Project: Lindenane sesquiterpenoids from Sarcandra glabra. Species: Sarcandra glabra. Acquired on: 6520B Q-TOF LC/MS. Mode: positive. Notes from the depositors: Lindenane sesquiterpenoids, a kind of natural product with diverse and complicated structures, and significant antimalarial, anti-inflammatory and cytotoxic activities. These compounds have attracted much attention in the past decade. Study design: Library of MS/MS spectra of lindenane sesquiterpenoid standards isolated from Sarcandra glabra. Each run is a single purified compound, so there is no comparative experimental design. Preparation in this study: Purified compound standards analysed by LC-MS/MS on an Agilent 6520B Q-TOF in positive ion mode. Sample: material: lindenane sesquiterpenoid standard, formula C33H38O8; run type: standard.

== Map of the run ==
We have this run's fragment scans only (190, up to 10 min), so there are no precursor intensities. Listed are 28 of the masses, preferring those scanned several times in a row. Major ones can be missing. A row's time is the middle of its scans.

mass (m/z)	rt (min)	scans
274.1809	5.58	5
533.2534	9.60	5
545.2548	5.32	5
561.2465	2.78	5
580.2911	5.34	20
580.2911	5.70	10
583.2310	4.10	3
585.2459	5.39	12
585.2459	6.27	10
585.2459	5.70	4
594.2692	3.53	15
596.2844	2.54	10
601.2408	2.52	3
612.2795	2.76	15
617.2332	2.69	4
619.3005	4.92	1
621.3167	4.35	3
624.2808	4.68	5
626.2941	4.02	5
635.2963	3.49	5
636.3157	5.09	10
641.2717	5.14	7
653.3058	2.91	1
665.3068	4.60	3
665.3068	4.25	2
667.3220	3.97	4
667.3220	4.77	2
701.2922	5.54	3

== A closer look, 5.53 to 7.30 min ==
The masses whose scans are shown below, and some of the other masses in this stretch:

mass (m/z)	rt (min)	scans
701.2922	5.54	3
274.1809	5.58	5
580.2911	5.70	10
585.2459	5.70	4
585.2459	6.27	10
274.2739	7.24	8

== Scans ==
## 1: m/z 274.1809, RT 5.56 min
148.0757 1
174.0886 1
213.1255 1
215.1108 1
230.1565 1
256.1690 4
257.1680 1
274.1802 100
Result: Ion C17H24NO2+, likely [M+H]+ of C17H23NO2; structure open. Estimated probability 0.71.
Peak assignments: 274.1802 C17H24NO2+ precursor; 256.1690 C17H22NO+ (loss of H2O); 148.0757 C9H10NO+
Candidates for C17H23NO2 [M+H]+, with the chance of each: Magellaninone, CC1=CC(=O)C23CC4CN(C)CCC4C2C(=O)CC3C1 (0.31); other (0.69)

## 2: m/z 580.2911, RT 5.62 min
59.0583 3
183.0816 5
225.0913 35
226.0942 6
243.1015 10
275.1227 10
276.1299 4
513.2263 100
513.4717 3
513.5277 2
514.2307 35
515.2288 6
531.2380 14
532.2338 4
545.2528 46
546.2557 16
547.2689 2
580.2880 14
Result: Ion C33H42NO8+, likely [M+NH4]+ of C33H38O8; structure open. Estimated probability 0.90. Likely class: Prenol lipids.
Peak assignments: 580.2880 C33H42NO8+ precursor; 545.2528 C33H37O7+ (loss of H2O + NH3); 532.2338 C31H34NO7+; 531.2380 C32H35O7+; 513.2263 C32H33O6+; 243.1015 C15H15O3+; 225.0913 C15H13O2+; 183.0816 C13H11O+

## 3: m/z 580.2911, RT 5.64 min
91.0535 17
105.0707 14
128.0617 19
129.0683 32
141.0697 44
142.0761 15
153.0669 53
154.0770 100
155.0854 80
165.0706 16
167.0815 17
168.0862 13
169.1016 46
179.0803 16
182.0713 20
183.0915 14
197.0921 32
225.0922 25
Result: Ion C33H42NO8+, likely [M+NH4]+ of C33H38O8; structure open. Estimated probability 0.87. Likely class: Prenol lipids. A better scan would help confirm this.
Peak assignments: 225.0922 C15H13O2+; 182.0713 C13H10O+•; 169.1016 C13H13+; 168.0862 C5H14NO5+; 165.0706 C13H9+; 155.0854 C12H11+; 154.0770 C12H10+•; 141.0697 C11H9+; 128.0617 C10H8+•; 105.0707 C8H9+; 91.0535 C7H7+

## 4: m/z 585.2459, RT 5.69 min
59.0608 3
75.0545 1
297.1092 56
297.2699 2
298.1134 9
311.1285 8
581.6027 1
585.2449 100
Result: Comes out with scan 2, and the two masses fit one molecule, C33H38O8, as [M+NH4]+ there and [M+Na]+ here. The ion is then C33H38NaO8+.
Peak assignments: 585.2449 C33H38NaO8+ precursor; 311.1285 C19H19O4+; 297.1092 C16H18NaO4+

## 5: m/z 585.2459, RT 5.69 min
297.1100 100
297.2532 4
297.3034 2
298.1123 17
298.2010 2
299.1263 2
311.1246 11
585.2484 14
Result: Comes out with scan 2, and the two masses fit one molecule, C33H38O8, as [M+NH4]+ there and [M+Na]+ here. The ion is then C33H38NaO8+.
Peak assignments: 585.2484 C33H38NaO8+ precursor; 311.1246 C17H20NaO4+
Candidates for C33H38O8 [M+Na]+, with the chance of each: CC(C)=CCC1=C(OC(=O)C2=CC3CC4C(C)(C)OC(CC=C(C)C)(C3=O)C24O)C(=O)C2=C(C=CC(C)(C)O2)C1=O (0.07); CC(C)=CCC1=C(OC23C(C(=O)O)=CC4CC2C(C)(C)OC3(CC=C(C)C)C4=O)C(=O)C2=C(C=CC(C)(C)O2)C1=O (0.03); CC(C)=CCC1C(=O)C2=C(OC(C)(C)C=C2)C(=O)C12OC(=O)C1=CC3CC4C(C)(C)OC(CC=C(C)C)(C3=O)C14O2 (in silico) (0.03); other (0.87)

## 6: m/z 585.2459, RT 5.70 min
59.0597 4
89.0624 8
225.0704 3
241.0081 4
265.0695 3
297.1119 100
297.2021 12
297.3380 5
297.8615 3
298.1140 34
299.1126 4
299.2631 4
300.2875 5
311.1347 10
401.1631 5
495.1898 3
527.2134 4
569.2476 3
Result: Comes out with scan 2, and the two masses fit one molecule, C33H38O8, as [M+NH4]+ there and [M+Na]+ here. So this ion is probably C33H38NaO8+.

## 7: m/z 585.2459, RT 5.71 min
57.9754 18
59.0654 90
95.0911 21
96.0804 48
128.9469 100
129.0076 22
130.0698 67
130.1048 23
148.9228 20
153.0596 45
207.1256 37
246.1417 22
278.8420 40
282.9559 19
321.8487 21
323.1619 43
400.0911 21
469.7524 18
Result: Comes out with scan 2, and together they fit one molecule, C33H38O8, as [M+NH4]+ there and [M+Na]+ here. So this ion is probably C33H38NaO8+.

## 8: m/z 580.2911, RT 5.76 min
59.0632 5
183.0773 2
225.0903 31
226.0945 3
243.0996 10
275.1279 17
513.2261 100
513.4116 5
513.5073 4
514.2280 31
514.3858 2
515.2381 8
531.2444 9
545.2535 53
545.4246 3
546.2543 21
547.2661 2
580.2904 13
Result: Ion C33H42NO8+, likely [M+NH4]+ of C33H38O8; structure open. Estimated probability 0.88.
Peak assignments: 580.2904 C33H42NO8+ precursor; 545.2535 C33H37O7+ (loss of H2O + NH3); 513.2261 C32H33O6+; 275.1279 C16H19O4+; 225.0903 C15H13O2+

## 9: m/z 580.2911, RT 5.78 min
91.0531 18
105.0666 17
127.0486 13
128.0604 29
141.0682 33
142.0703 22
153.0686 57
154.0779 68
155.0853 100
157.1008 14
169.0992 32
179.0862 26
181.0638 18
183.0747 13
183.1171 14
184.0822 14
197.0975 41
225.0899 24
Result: Ion C33H42NO8+, likely [M+NH4]+ of C33H38O8; structure open. A better scan would help confirm this. Estimated probability 0.87.
Peak assignments: 225.0899 C15H13O2+; 197.0975 C14H13O+; 184.0822 C5H14NO6+; 183.1171 C14H15+; 181.0638 C13H9O+; 179.0862 C14H11+; 157.1008 C12H13+; 155.0853 C12H11+; 154.0779 C12H10+•; 91.0531 C7H7+

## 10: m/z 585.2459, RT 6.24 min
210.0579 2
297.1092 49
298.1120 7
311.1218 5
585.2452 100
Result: Ion formula probably C33H38NaO8+. Estimated probability 0.58.
Peak assignments: 585.2452 C33H38NaO8+ precursor; 297.1092 C16H18NaO4+
Candidates for C33H38O8 [M+Na]+, with the chance of each: CC(C)=CCC1=C(OC(=O)C2=CC3CC4C(C)(C)OC(CC=C(C)C)(C3=O)C24O)C(=O)C2=C(C=CC(C)(C)O2)C1=O (0.06); CC(C)=CCC1=C(OC23C(C(=O)O)=CC4CC2C(C)(C)OC3(CC=C(C)C)C4=O)C(=O)C2=C(C=CC(C)(C)O2)C1=O (0.03); CC(C)=CCC1C(=O)C2=C(OC(C)(C)C=C2)C(=O)C12OC(=O)C1=CC3CC4C(C)(C)OC(CC=C(C)C)(C3=O)C14O2 (in silico) (0.03); other (0.88)

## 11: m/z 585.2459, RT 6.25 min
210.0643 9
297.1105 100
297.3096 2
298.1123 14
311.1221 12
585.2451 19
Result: Ion formula probably C33H38NaO8+. Estimated probability 0.58.
Candidates for C33H38O8 [M+Na]+, with the chance of each: CC(C)=CCC1=C(OC(=O)C2=CC3CC4C(C)(C)OC(CC=C(C)C)(C3=O)C24O)C(=O)C2=C(C=CC(C)(C)O2)C1=O (0.06); CC(C)=CCC1=C(OC23C(C(=O)O)=CC4CC2C(C)(C)OC3(CC=C(C)C)C4=O)C(=O)C2=C(C=CC(C)(C)O2)C1=O (0.03); CC(C)=CCC1C(=O)C2=C(OC(C)(C)C=C2)C(=O)C12OC(=O)C1=CC3CC4C(C)(C)OC(CC=C(C)C)(C3=O)C14O2 (in silico) (0.03); other (0.88)

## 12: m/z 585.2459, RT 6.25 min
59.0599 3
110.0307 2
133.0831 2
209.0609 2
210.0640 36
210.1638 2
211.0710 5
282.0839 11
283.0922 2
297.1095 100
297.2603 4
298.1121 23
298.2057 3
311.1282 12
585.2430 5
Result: Ion formula probably C33H38NaO8+. Estimated probability 0.58.
Peak assignments: 585.2430 C33H38NaO8+ precursor; 311.1282 C19H19O4+; 297.1095 C16H18NaO4+; 210.0640 C12H11NaO2+•
Candidates for C33H38O8 [M+Na]+, with the chance of each: CC(C)=CCC1=C(OC(=O)C2=CC3CC4C(C)(C)OC(CC=C(C)C)(C3=O)C24O)C(=O)C2=C(C=CC(C)(C)O2)C1=O (0.06); CC(C)=CCC1=C(OC23C(C(=O)O)=CC4CC2C(C)(C)OC3(CC=C(C)C)C4=O)C(=O)C2=C(C=CC(C)(C)O2)C1=O (0.03); CC(C)=CCC1C(=O)C2=C(OC(C)(C)C=C2)C(=O)C12OC(=O)C1=CC3CC4C(C)(C)OC(CC=C(C)C)(C3=O)C14O2 (in silico) (0.03); other (0.88)

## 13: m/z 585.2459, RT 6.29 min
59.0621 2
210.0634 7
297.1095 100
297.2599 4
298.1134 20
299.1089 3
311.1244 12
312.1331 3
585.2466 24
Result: Ion formula probably C33H38NaO8+. Estimated probability 0.58.
Peak assignments: 585.2466 C33H38NaO8+ precursor; 311.1244 C17H20NaO4+; 297.2599 C22H33+; 297.1095 C16H18NaO4+
Candidates for C33H38O8 [M+Na]+, with the chance of each: CC(C)=CCC1=C(OC(=O)C2=CC3CC4C(C)(C)OC(CC=C(C)C)(C3=O)C24O)C(=O)C2=C(C=CC(C)(C)O2)C1=O (0.06); CC(C)=CCC1=C(OC23C(C(=O)O)=CC4CC2C(C)(C)OC3(CC=C(C)C)C4=O)C(=O)C2=C(C=CC(C)(C)O2)C1=O (0.03); CC(C)=CCC1C(=O)C2=C(OC(C)(C)C=C2)C(=O)C12OC(=O)C1=CC3CC4C(C)(C)OC(CC=C(C)C)(C3=O)C14O2 (in silico) (0.03); other (0.88)

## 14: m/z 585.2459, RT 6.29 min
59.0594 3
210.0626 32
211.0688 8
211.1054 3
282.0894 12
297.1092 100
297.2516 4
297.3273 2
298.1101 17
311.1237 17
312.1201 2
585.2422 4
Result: Ion formula probably C33H38NaO8+. Estimated probability 0.58.
Peak assignments: 585.2422 C33H38NaO8+ precursor; 311.1237 C17H20NaO4+; 297.1092 C16H18NaO4+; 282.0894 C17H14O4+•
Candidates for C33H38O8 [M+Na]+, with the chance of each: CC(C)=CCC1=C(OC(=O)C2=CC3CC4C(C)(C)OC(CC=C(C)C)(C3=O)C24O)C(=O)C2=C(C=CC(C)(C)O2)C1=O (0.06); CC(C)=CCC1=C(OC23C(C(=O)O)=CC4CC2C(C)(C)OC3(CC=C(C)C)C4=O)C(=O)C2=C(C=CC(C)(C)O2)C1=O (0.03); CC(C)=CCC1C(=O)C2=C(OC(C)(C)C=C2)C(=O)C12OC(=O)C1=CC3CC4C(C)(C)OC(CC=C(C)C)(C3=O)C14O2 (in silico) (0.03); other (0.88)

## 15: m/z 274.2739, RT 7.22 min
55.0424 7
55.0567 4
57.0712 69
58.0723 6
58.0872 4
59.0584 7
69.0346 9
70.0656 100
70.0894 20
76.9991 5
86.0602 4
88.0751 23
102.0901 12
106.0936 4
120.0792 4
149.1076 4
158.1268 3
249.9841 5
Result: Ion formula probably C16H36NO2+. A better scan would help confirm this. Estimated probability 0.69.
Peak assignments: 102.0901 C5H12NO+; 88.0751 C4H10NO+; 70.0656 C4H8N+; 69.0346 C4H5O+

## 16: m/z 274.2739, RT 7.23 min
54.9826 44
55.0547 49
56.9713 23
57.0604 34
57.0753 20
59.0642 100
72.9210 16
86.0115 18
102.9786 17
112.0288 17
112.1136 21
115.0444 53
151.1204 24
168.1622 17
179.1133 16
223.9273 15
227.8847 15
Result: Ion formula probably C16H36NO2+. Some main peaks are unassigned, so the spectrum may be mixed.

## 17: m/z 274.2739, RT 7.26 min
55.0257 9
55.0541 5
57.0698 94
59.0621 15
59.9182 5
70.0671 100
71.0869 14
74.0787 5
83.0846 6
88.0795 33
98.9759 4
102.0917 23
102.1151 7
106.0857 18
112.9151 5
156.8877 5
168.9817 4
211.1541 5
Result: Ion formula probably C16H36NO2+. A better scan would help confirm this.

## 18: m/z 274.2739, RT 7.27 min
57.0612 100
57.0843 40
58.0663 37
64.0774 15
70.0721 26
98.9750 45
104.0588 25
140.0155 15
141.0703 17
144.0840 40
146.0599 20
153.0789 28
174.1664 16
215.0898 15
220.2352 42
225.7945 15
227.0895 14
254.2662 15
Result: Ion formula probably C16H36NO2+. Some main peaks are unassigned, so the spectrum may be mixed.

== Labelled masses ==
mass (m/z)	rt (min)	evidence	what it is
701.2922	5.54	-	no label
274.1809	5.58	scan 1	probably C17H23NO2 [M+H]+
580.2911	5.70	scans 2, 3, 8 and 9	probably C33H38O8 [M+NH4]+
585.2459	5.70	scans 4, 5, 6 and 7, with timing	probably [M+Na]+ of the molecule that gives 580.2911 (C33H38O8)
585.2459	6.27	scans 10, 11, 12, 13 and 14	tentatively C33H38NaO8+
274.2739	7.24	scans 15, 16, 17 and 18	tentatively C16H36NO2+

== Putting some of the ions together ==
- At 5.70 min, 2 masses probably come from one molecule, C33H38O8: 580.2911 [M+NH4]+ and 585.2459 [M+Na]+.